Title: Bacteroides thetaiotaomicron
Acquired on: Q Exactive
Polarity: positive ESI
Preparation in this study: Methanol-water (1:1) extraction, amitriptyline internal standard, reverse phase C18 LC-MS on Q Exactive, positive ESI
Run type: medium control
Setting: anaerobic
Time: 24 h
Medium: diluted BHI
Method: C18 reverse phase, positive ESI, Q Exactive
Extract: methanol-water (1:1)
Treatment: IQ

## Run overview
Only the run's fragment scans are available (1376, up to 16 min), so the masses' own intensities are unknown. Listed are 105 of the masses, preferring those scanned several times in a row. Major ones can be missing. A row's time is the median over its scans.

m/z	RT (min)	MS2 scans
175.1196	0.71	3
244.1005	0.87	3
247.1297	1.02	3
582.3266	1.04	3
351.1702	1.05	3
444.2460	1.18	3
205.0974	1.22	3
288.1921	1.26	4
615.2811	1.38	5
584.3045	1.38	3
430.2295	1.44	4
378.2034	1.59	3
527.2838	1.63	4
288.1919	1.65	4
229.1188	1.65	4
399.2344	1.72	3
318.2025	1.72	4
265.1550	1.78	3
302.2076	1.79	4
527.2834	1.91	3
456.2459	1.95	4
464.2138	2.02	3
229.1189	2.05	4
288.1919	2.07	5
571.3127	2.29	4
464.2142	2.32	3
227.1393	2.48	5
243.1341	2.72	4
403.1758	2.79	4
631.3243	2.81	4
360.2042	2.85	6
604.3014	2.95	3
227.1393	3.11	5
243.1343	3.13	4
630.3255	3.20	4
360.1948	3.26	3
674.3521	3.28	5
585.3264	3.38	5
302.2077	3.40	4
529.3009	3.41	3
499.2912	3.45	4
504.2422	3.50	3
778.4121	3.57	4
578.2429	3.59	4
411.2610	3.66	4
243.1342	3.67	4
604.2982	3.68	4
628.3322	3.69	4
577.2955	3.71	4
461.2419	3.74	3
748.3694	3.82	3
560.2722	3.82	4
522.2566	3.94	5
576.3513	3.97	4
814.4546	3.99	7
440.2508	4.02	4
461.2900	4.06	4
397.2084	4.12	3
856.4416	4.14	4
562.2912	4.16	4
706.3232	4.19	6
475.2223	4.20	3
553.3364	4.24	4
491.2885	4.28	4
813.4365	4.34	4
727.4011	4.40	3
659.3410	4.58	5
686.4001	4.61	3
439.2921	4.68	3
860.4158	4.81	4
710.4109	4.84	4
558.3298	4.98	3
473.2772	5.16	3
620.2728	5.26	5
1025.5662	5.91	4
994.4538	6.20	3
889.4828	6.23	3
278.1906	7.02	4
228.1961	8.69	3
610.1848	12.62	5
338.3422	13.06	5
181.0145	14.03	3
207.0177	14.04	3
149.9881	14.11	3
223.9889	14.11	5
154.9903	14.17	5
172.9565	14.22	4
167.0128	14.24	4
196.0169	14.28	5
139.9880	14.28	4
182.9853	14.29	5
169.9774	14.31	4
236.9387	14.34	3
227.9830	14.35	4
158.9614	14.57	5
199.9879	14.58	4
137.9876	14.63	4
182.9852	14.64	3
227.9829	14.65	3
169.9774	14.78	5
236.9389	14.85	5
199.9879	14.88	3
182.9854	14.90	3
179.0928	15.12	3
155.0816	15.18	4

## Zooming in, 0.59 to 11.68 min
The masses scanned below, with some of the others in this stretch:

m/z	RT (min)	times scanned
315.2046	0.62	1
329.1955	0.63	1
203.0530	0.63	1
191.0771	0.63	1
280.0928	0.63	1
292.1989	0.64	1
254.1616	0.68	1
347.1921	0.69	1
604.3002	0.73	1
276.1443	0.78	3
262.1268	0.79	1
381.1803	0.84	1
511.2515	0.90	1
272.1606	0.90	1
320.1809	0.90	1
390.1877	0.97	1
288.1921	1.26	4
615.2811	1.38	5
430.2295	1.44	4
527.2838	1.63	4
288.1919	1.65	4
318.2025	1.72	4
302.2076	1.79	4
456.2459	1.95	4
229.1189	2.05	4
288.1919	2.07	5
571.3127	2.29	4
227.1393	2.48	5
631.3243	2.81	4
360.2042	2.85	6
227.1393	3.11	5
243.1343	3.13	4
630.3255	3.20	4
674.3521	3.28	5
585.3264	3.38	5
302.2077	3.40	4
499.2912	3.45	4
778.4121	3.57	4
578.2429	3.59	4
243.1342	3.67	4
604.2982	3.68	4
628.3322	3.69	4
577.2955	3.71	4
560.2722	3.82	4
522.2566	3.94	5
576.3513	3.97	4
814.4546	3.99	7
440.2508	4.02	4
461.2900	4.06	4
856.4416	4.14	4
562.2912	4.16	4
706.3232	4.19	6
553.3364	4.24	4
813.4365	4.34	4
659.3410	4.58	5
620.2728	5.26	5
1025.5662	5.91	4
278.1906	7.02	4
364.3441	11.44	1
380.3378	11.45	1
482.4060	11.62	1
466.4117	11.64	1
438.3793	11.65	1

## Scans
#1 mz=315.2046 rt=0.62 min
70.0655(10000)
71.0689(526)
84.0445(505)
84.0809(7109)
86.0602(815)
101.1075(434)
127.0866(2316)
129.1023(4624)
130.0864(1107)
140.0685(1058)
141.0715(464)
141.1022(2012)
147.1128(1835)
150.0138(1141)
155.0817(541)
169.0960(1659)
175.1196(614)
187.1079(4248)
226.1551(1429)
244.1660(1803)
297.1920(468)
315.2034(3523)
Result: Likely alanylprolyllysine, CC(N)C(=O)N1CCCC1C(=O)NC(CCCCN)C(=O)O or a close isomer (C14H26N4O4, [M+H]+). Likely class: Polypeptides.
Assigned peaks: 315.2034 = C14H27N4O4+ precursor; 297.1920 = C14H25N4O3+ (H2O lost); 244.1660 = C11H22N3O3+ (C3H5NO lost); 226.1551 = C11H20N3O2+ (C3H7NO2 lost); 187.1079 = C8H15N2O3+ (C6H12N2O lost); 175.1196 = C6H15N4O2+ (C8H12O2 lost); 155.0817 = C7H11N2O2+ (C7H16N2O2 lost); 147.1128 = C6H15N2O2+ (C8H12N2O2 lost); 141.1022 = C7H13N2O+ (C7H14N2O3 lost); 140.0685 = C5H8N4O+•; 130.0864 = C6H12NO2+ (C8H15N3O2 lost); 129.1023 = C6H13N2O+ (C8H14N2O3 lost); 127.0866 = C6H11N2O+ (C8H16N2O3 lost); 101.1075 = C5H13N2+; 86.0602 = C4H8NO+; 84.0809 = C5H10N+; 84.0445 = C4H6NO+; 70.0655 = C4H8N+

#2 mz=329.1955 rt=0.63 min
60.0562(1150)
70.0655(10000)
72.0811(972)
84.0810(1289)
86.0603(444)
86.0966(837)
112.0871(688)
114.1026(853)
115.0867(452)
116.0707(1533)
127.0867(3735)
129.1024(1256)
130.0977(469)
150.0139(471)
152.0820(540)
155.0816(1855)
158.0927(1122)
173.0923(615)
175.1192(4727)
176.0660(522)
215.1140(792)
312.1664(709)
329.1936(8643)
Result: Fragments with one fitting formula: 158.0927 C6H12N3O2+, 155.0816 C7H11N2O2+, 152.0820 C7H10N3O+, 129.1024 C6H13N2O+, 127.0867 C6H11N2O+, 116.0707 C5H10NO2+, 114.1026 C5H12N3+, 112.0871 C5H10N3+, 86.0966 C5H12N+, 84.0810 C5H10N+, 72.0811 C4H10N+, 70.0655 C4H8N+. No formula scored well. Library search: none.

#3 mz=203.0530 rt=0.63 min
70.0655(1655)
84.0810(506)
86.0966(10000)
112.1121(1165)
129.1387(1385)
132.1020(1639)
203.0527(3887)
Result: No formula scored well. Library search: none.

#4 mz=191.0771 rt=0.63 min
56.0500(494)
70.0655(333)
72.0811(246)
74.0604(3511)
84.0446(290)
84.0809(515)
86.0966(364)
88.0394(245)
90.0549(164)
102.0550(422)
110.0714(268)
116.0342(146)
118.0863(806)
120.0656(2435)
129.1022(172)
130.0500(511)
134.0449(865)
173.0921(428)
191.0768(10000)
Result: Ranked ion formulas (unconfirmed): C5H11N4O4+, score 0.54. Top candidate: [M+H]+ of C5H10N4O4. Under C5H11N4O4+: fragment formulas: 134.0449 C4H8NO4+, 120.0656 C4H10NO3+, 116.0342 C4H6NO3+, 102.0550 C4H8NO2+, 90.0549 C3H8NO2+, 88.0394 C3H6NO2+, 84.0446 C4H6NO+, 74.0604 C3H8NO+, 72.0811 C4H10N+, 70.0655 C4H8N+, 56.0500 C3H6N+. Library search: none.

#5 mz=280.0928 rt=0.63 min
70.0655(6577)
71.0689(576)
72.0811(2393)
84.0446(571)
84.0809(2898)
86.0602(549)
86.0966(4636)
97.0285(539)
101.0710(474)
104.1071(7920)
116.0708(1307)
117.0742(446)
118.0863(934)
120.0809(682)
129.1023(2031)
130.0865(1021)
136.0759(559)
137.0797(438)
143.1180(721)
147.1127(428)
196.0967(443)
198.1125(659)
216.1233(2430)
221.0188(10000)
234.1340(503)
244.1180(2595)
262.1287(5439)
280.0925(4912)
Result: [M+Na]+ of C8H20NO6P; best candidate, uncertain: Glycero-3-phosphocholine, C[N+](C)(C)CCOP(=O)([O-])OCC(O)CO. Likely class: Glycerophospholipids.
Assigned peaks: 280.0925 = C8H20NNaO6P+ precursor; 221.0188 = C5H11NaO6P+ (C3H9N lost); 136.0759 = C8H10NO+; 130.0865 = C6H12NO2+; 120.0809 = C8H10N+; 118.0863 = C5H12NO2+ (C3H8NaO4P lost); 116.0708 = C5H10NO2+; 104.1071 = C5H14NO+ (C3H6NaO5P lost); 97.0285 = C5H5O2+; 86.0966 = C5H12N+ (C3H8NaO6P lost); 86.0602 = C4H8NO+; 84.0809 = C5H10N+; 84.0446 = C4H6NO+; 72.0811 = C4H10N+; 70.0655 = C4H8N+
Structure candidates for C8H20NO6P [M+Na]+, most likely first: Glycero-3-phosphocholine, C[N+](C)(C)CCOP(=O)([O-])OCC(O)CO 68%; beta-glycerylphosphocholine, C[N+](C)(C)CCOP(=O)([O-])OC(CO)CO 8%; other 24%

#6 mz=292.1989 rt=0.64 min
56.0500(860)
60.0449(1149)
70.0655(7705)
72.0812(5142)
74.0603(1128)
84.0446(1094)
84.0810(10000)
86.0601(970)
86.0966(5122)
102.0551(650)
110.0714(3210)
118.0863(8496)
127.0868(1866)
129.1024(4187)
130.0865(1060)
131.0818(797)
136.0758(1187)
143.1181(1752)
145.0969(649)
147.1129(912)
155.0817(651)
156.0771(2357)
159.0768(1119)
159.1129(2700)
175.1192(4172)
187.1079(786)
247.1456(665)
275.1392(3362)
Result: Fragments with one fitting formula: 159.1129 C7H15N2O2+, 159.0768 C6H11N2O3+, 156.0771 C6H10N3O2+, 155.0817 C7H11N2O2+, 147.1129 C6H15N2O2+, 145.0969 C6H13N2O2+, 143.1181 C7H15N2O+, 131.0818 C5H11N2O2+, 130.0865 C6H12NO2+, 129.1024 C6H13N2O+, 127.0868 C6H11N2O+, 118.0863 C5H12NO2+, 110.0714 C5H8N3+, 102.0551 C4H8NO2+, 86.0966 C5H12N+, 86.0601 C4H8NO+, 84.0810 C5H10N+, 84.0446 C4H6NO+, 74.0603 C3H8NO+, 72.0812 C4H10N+, 70.0655 C4H8N+, 60.0449 C2H6NO+, 56.0500 C3H6N+. No formula scored well. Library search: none.

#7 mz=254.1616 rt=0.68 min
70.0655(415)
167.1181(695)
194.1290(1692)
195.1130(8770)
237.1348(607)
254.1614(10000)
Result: [M+H]+ of C11H19N5O2; a weak lead is Verpacamide A, NC(N)=NCCCC1NC(=O)C2CCCN2C1=O or something close to it. Likely class: Carboxylic acids and derivatives.
Assigned peaks: 254.1614 = C11H20N5O2+ precursor; 237.1348 = C11H17N4O2+ (NH3 lost); 195.1130 = C10H15N2O2+ (CH5N3 lost); 194.1290 = C10H16N3O+ (CH4N2O lost); 167.1181 = C9H15N2O+ (C2H5N3O lost); 70.0655 = C4H8N+ (C7H12N4O2 lost)

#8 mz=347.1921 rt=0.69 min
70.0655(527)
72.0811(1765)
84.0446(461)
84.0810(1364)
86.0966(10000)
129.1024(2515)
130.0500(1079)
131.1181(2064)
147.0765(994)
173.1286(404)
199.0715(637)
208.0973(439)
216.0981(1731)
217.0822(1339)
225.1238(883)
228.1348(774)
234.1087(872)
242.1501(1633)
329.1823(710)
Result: [M+H]+ of C14H26N4O6; a weak lead is Ile-Gln-Ser, CCC(C)C(N)C(=O)NC(CCC(N)=O)C(=O)NC(CO)C(=O)O or something close to it. Likely class: Polypeptides.
Assigned peaks: 329.1823 = C14H25N4O5+ (H2O lost); 242.1501 = C11H20N3O3+ (C3H7NO3 lost); 234.1087 = C8H16N3O5+ (C6H11NO lost); 228.1348 = C10H18N3O3+ (C4H9NO3 lost); 225.1238 = C11H17N2O3+ (C3H10N2O3 lost); 217.0822 = C8H13N2O5+ (C6H14N2O lost); 216.0981 = C8H14N3O4+ (C6H13NO2 lost); 208.0973 = C11H14NO3+; 199.0715 = C8H11N2O4+ (C6H16N2O2 lost); 173.1286 = C8H17N2O2+ (C6H10N2O4 lost); 147.0765 = C5H11N2O3+; 131.1181 = C6H15N2O+; 130.0500 = C5H8NO3+; 129.1024 = C6H13N2O+; 86.0966 = C5H12N+; 84.0810 = C5H10N+; 84.0446 = C4H6NO+; 72.0811 = C4H10N+; 70.0655 = C4H8N+
Structure candidates for C14H26N4O6 [M+H]+, most likely first: Ile-Gln-Ser, CCC(C)C(N)C(=O)NC(CCC(N)=O)C(=O)NC(CO)C(=O)O 20%; Leu-Gln-Ser, CC(C)CC(N)C(=O)NC(CCC(N)=O)C(=O)NC(CO)C(=O)O 12%; other 68%

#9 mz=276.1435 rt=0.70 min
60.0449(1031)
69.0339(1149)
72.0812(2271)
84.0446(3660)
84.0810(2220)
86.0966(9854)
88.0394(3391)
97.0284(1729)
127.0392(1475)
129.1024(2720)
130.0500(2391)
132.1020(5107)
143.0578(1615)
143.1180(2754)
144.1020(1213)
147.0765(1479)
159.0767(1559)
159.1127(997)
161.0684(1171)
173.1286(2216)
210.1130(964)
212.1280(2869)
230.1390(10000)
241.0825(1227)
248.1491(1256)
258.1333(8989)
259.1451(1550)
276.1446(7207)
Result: Composition C11H19N5NaO2+; not identified further. Likely class: Carboxylic acids and derivatives. Another ion of the same compound would help confirm this.
Assigned peaks: 276.1446 = C11H19N5NaO2+ precursor; 258.1333 = C11H17N5NaO+ (H2O lost); 248.1491 = C10H19N5NaO+ (CO lost); 173.1286 = C8H17N2O2+ (C3H2N3Na lost); 161.0684 = C7H10N2NaO+ (C4H9N3O lost); 159.1127 = C7H15N2O2+ (C4H4N3Na lost); 159.0767 = C7H10N3Na+•; 144.1020 = C7H14NO2+ (C4H5N4Na lost); 143.1180 = C7H15N2O+ (C4H4N3NaO lost); 143.0578 = C7H8N2Na+ (C4H11N3O2 lost); 132.1020 = C6H14NO2+ (C5H5N4Na lost); 130.0500 = C6H7N2Na+•; 129.1024 = C6H13N2O+ (C5H6N3NaO lost); 127.0392 = C7H6NNa+•; 97.0284 = C5H5O2+ (C6H14N5Na lost); 88.0394 = C3H6NO2+ (C8H13N4Na lost); 86.0966 = C5H12N+ (C6H7N4NaO2 lost); 84.0810 = C5H10N+ (C6H9N4NaO2 lost); 84.0446 = C4H6NO+ (C7H13N4NaO lost); 72.0812 = C4H10N+; 69.0339 = C4H5O+; 60.0449 = C2H6NO+

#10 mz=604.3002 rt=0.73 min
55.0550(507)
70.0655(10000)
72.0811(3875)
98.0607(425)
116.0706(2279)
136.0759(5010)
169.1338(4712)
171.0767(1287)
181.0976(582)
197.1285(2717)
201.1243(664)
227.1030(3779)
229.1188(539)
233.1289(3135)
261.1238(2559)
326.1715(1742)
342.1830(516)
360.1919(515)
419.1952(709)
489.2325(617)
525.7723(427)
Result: Likely beta-casochemotide-1, CC(C)C(NC(=O)C1CCCN1C(=O)C(N)Cc1ccc(O)cc1)C(=O)NC(CCC(=O)O)C(=O)N1CCCC1C(=O)O or a close isomer (C29H41N5O9, [M+H]+). Likely class: Polypeptides.
Assigned peaks: 360.1919 = C19H26N3O4+; 326.1715 = C15H24N3O5+; 261.1238 = C14H17N2O3+; 233.1289 = C13H17N2O2+; 229.1188 = C10H17N2O4+; 227.1030 = C10H15N2O4+; 201.1243 = C9H17N2O3+; 197.1285 = C10H17N2O2+; 181.0976 = C9H13N2O2+; 171.0767 = C7H11N2O3+; 169.1338 = C9H17N2O+; 136.0759 = C8H10NO+; 116.0706 = C5H10NO2+; 98.0607 = C5H8NO+; 72.0811 = C4H10N+; 70.0655 = C4H8N+; 55.0550 = C4H7+

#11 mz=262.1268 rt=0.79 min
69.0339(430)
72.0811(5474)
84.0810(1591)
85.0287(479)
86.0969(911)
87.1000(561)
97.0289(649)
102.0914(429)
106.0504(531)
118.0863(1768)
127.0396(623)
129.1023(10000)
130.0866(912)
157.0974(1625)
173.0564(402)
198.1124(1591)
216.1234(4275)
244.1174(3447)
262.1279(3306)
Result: Fragments with one fitting formula: 157.0974 C7H13N2O2+, 129.1023 C6H13N2O+, 118.0863 C5H12NO2+, 106.0504 C3H8NO3+, 86.0969 C5H12N+, 84.0810 C5H10N+, 72.0811 C4H10N+. No formula scored well. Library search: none.

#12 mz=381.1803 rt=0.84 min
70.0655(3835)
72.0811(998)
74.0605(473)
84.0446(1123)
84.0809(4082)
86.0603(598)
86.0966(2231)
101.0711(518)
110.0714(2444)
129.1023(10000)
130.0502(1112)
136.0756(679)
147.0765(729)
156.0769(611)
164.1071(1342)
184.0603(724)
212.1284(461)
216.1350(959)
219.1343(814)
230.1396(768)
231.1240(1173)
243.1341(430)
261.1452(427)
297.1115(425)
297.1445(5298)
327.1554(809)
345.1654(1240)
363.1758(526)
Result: Tentative composition C14H29N4O6S+.
Assigned peaks: 297.1445 = C14H21N2O5+; 297.1115 = C10H21N2O6S+ (C4H8N2 lost); 261.1452 = C11H21N2O5+ (C3H8N2OS lost); 243.1341 = C11H19N2O4+ (C3H10N2O2S lost); 231.1240 = C12H15N4O+; 230.1396 = C11H20NO4+ (C3H9N3O2S lost); 219.1343 = C9H19N2O4+ (C5H10N2O2S lost); 216.1350 = C9H18N3O3+ (C5H11NO3S lost); 212.1284 = C11H18NO3+ (C3H11N3O3S lost); 184.0603 = C8H10NO4+; 164.1071 = C10H14NO+; 156.0769 = C6H10N3O2+; 147.0765 = C5H11N2O3+; 136.0756 = C8H10NO+; 130.0502 = C5H8NO3+; 129.1023 = C6H13N2O+; 110.0714 = C5H8N3+; 101.0711 = C4H9N2O+; 86.0966 = C5H12N+; 86.0603 = C4H8NO+; 84.0809 = C5H10N+; 84.0446 = C4H6NO+; 74.0605 = C3H8NO+; 72.0811 = C4H10N+; 70.0655 = C4H8N+
Structure candidates for C14H28N4O6S [M+H]+, most likely first: CS(=O)CCC(NC(=O)C(CCCCN)NC(=O)C(N)CO)C(=O)O (in silico) 9%; CS(=O)CCC(N)C(=O)NC(CCCCN)C(=O)NC(CO)C(=O)O (in silico) 4%; other 87%

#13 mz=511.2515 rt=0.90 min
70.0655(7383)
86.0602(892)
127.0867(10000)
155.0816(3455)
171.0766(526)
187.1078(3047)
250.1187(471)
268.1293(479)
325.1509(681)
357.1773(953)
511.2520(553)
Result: [M+H]+ of C22H34N6O8; a weak lead is CC(NC(=O)C1CCCN1C(=O)CNC(=O)C1CC(O)CN1C(=O)C1CCCN1C(=O)CN)C(=O)O or something close to it. Likely class: Polypeptides.
Assigned peaks: 511.2520 = C22H35N6O8+ precursor; 357.1773 = C15H25N4O6+ (C7H10N2O2 lost); 325.1509 = C14H21N4O5+ (C8H14N2O3 lost); 268.1293 = C12H18N3O4+; 250.1187 = C12H16N3O3+; 187.1078 = C8H15N2O3+; 171.0766 = C7H11N2O3+; 155.0816 = C7H11N2O2+; 127.0867 = C6H11N2O+; 86.0602 = C4H8NO+; 70.0655 = C4H8N+

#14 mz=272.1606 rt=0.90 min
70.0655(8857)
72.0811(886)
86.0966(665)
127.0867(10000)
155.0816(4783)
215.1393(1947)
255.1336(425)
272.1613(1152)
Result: [M+H]+ of C12H21N3O4; a weak lead is Gly-Pro-Val, CC(C)C(NC(=O)C1CCCN1C(=O)CN)C(=O)O or something close to it. Likely class: Polypeptides.
Assigned peaks: 272.1613 = C12H22N3O4+ precursor; 255.1336 = C12H19N2O4+ (NH3 lost); 215.1393 = C10H19N2O3+ (C2H3NO lost); 155.0816 = C7H11N2O2+ (C5H11NO2 lost); 127.0867 = C6H11N2O+ (C6H11NO3 lost); 86.0966 = C5H12N+ (C7H10N2O4 lost); 72.0811 = C4H10N+; 70.0655 = C4H8N+

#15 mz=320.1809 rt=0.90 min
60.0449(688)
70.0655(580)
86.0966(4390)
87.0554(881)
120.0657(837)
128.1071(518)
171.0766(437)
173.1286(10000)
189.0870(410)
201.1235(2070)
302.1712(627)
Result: C13H26N3O6+; most likely C13H25N3O6 as [M+H]+. No structure assigned. Likely class: Polypeptides.
Assigned peaks: 302.1712 = C13H24N3O5+ (H2O lost); 201.1235 = C9H17N2O3+ (C4H9NO3 lost); 189.0870 = C7H13N2O4+ (C6H13NO2 lost); 173.1286 = C8H17N2O2+ (C5H9NO4 lost); 171.0766 = C7H11N2O3+ (C6H15NO3 lost); 128.1071 = C7H14NO+ (C6H12N2O5 lost); 120.0657 = C4H10NO3+; 87.0554 = C3H7N2O+; 86.0966 = C5H12N+; 70.0655 = C4H8N+; 60.0449 = C2H6NO+

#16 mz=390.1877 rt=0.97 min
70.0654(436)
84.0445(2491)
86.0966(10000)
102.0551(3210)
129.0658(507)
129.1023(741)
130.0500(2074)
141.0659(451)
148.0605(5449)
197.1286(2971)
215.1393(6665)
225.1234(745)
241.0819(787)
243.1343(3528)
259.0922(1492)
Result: [M+H]+ of C16H27N3O8; a weak lead is Leu-Glu-Glu, CC(C)CC(N)C(=O)NC(CCC(=O)O)C(=O)NC(CCC(=O)O)C(=O)O or something close to it. Likely class: Polypeptides.
Assigned peaks: 259.0922 = C10H15N2O6+ (C6H13NO2 lost); 243.1343 = C11H19N2O4+ (C5H9NO4 lost); 241.0819 = C10H13N2O5+ (C6H15NO3 lost); 225.1234 = C11H17N2O3+ (C5H11NO5 lost); 215.1393 = C10H19N2O3+ (C6H9NO5 lost); 197.1286 = C10H17N2O2+ (C6H11NO6 lost); 148.0605 = C5H10NO4+; 141.0659 = C6H9N2O2+; 130.0500 = C5H8NO3+; 129.1023 = C6H13N2O+; 129.0658 = C5H9N2O2+; 102.0551 = C4H8NO2+; 86.0966 = C5H12N+; 84.0445 = C4H6NO+; 70.0654 = C4H8N+
Structure candidates for C16H27N3O8 [M+H]+, most likely first: Leu-Glu-Glu, CC(C)CC(N)C(=O)NC(CCC(=O)O)C(=O)NC(CCC(=O)O)C(=O)O 40%; Ile-Glu-Glu, CCC(C)C(N)C(=O)NC(CCC(=O)O)C(=O)NC(CCC(=O)O)C(=O)O 6%; other 54%

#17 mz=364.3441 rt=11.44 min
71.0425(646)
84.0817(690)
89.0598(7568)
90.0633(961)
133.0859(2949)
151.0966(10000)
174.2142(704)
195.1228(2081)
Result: C20H46NO4+; most likely C20H42O4 as [M+NH4]+. No structure assigned. Likely class: Organooxygen compounds.
Assigned peaks: 151.0966 = C6H15O4+
Structure candidates for C20H42O4 [M+NH4]+, most likely first: 2-[2-(2-tetradecoxyethoxy)ethoxy]ethanol, CCCCCCCCCCCCCCOCCOCCOCCO 51%; 2-[2-(2-tetradecan-2-yloxyethoxy)ethoxy]ethanol, CCCCCCCCCCCCC(C)OCCOCCOCCO 5%; other 44%

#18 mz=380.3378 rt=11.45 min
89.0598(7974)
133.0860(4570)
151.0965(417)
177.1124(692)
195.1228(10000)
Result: [M+NH4]+ of C20H42O5; a weak lead is 3,6,9,12-Tetraoxatetracosan-1-ol, CCCCCCCCCCCCOCCOCCOCCOCCO or something close to it. Likely class: Organooxygen compounds.
Assigned peaks: 195.1228 = C8H19O5+ (C12H27N lost); 151.0965 = C6H15O4+

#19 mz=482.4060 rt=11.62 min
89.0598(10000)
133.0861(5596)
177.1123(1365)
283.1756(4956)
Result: C25H56NO7+; most likely C25H52O7 as [M+NH4]+. No structure assigned. Likely class: Organooxygen compounds.
Assigned peaks: 283.1756 = C12H27O7+ (C13H29N lost)
Structure candidates for C25H52O7 [M+NH4]+, most likely first: CCCCCCCCCCCCCOCCOCCOCCOCCOCCOCCO 27%; CCCCCCCCCCCC(C)OCCOCCOCCOCCOCCOCCO (in silico) 8%; other 65%

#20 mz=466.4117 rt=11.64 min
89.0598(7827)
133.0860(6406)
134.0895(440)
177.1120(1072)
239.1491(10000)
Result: C25H56NO6+; most likely C25H52O6 as [M+NH4]+. No structure assigned.
Assigned peaks: 239.1491 = C10H23O6+
Structure candidates for C25H52O6 [M+NH4]+, most likely first: CCCCCCCCCCCCCCCOCCOCCOCCOCCOCCO 29%; CCCCCCCCCCCCCC(C)OCCOCCOCCOCCOCCO (in silico) 6%; other 65%

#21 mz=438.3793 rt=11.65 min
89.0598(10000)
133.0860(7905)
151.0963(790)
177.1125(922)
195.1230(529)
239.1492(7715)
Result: C23H52NO6+; most likely C23H48O6 as [M+NH4]+. No structure assigned. Likely class: Organooxygen compounds.
Assigned peaks: 239.1492 = C10H23O6+ (C13H29N lost); 195.1230 = C8H19O5+; 151.0963 = C6H15O4+
Structure candidates for C23H48O6 [M+NH4]+, most likely first: 2-[2-[2-[2-(2-tridecoxyethoxy)ethoxy]ethoxy]ethoxy]ethanol, CCCCCCCCCCCCCOCCOCCOCCOCCOCCO 20%; CCCCCCCCCCCC(C)OCCOCCOCCOCCOCCO (in silico) 11%; other 69%

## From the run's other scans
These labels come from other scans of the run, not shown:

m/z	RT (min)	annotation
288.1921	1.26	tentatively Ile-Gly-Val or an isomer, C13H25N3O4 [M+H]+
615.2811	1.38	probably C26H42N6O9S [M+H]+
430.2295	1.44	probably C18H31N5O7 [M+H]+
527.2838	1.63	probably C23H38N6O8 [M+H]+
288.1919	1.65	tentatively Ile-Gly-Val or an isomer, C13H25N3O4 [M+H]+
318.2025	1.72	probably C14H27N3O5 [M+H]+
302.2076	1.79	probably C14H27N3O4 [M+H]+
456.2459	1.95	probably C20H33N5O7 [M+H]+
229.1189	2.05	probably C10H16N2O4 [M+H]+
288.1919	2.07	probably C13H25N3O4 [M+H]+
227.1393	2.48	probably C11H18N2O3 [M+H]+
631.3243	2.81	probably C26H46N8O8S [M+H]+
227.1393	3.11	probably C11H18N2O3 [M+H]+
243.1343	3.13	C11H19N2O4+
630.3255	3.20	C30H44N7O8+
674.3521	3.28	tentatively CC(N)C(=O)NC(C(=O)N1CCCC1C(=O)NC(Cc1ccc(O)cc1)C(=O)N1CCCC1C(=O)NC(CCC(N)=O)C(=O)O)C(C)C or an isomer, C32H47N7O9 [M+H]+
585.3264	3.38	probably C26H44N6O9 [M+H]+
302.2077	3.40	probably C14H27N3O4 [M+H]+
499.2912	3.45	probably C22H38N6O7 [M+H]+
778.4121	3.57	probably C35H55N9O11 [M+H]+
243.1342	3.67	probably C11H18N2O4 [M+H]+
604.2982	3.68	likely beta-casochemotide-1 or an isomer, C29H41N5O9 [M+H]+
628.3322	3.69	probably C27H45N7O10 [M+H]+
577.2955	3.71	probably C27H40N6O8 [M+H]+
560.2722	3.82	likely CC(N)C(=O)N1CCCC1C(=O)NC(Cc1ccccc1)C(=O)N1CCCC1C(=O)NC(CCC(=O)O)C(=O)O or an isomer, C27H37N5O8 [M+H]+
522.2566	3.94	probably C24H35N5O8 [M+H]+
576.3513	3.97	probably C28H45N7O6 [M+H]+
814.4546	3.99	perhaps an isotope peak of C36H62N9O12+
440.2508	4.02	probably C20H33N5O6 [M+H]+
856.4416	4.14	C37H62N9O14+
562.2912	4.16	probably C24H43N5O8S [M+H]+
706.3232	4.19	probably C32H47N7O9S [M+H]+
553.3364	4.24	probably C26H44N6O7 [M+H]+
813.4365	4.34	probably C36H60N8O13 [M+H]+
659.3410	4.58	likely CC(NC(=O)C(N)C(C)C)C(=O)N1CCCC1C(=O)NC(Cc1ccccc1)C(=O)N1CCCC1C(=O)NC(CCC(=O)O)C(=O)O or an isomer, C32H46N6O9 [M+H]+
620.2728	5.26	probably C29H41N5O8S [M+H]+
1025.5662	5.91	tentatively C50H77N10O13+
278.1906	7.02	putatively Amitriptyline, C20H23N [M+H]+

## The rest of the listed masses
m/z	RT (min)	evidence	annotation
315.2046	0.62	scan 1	likely alanylprolyllysine or an isomer, C14H26N4O4 [M+H]+
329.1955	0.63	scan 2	no label
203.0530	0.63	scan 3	no label
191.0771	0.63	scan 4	no label
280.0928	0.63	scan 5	tentatively Glycero-3-phosphocholine, C8H20NO6P [M+Na]+
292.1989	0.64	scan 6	no label
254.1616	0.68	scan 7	tentatively Verpacamide A or an isomer, C11H19N5O2 [M+H]+
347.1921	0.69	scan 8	tentatively Ile-Gln-Ser or an isomer, C14H26N4O6 [M+H]+
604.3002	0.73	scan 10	likely beta-casochemotide-1 or an isomer, C29H41N5O9 [M+H]+
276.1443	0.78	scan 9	probably C11H19N5NaO2+
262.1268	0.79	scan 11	no label
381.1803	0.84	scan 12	tentatively C14H29N4O6S+
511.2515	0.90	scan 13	tentatively CC(NC(=O)C1CCCN1C(=O)CNC(=O)C1CC(O)CN1C(=O)C1CCCN1C(=O)CN)C(=O)O or an isomer, C22H34N6O8 [M+H]+
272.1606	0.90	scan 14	tentatively Gly-Pro-Val or an isomer, C12H21N3O4 [M+H]+
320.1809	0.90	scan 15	probably C13H25N3O6 [M+H]+
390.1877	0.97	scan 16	tentatively Leu-Glu-Glu or an isomer, C16H27N3O8 [M+H]+
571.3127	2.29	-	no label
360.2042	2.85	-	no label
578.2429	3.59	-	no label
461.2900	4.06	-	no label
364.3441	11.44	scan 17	probably C20H42O4 [M+NH4]+, in a PEG-type series, so probably a contaminant
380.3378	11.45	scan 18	tentatively 3,6,9,12-Tetraoxatetracosan-1-ol or an isomer, C20H42O5 [M+NH4]+, usually a lab contaminant
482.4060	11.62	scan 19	probably C25H52O7 [M+NH4]+, in a PEG-type series, so probably a contaminant
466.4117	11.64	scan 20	probably C25H52O6 [M+NH4]+
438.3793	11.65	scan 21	probably C23H48O6 [M+NH4]+, in a PEG-type series, so probably a contaminant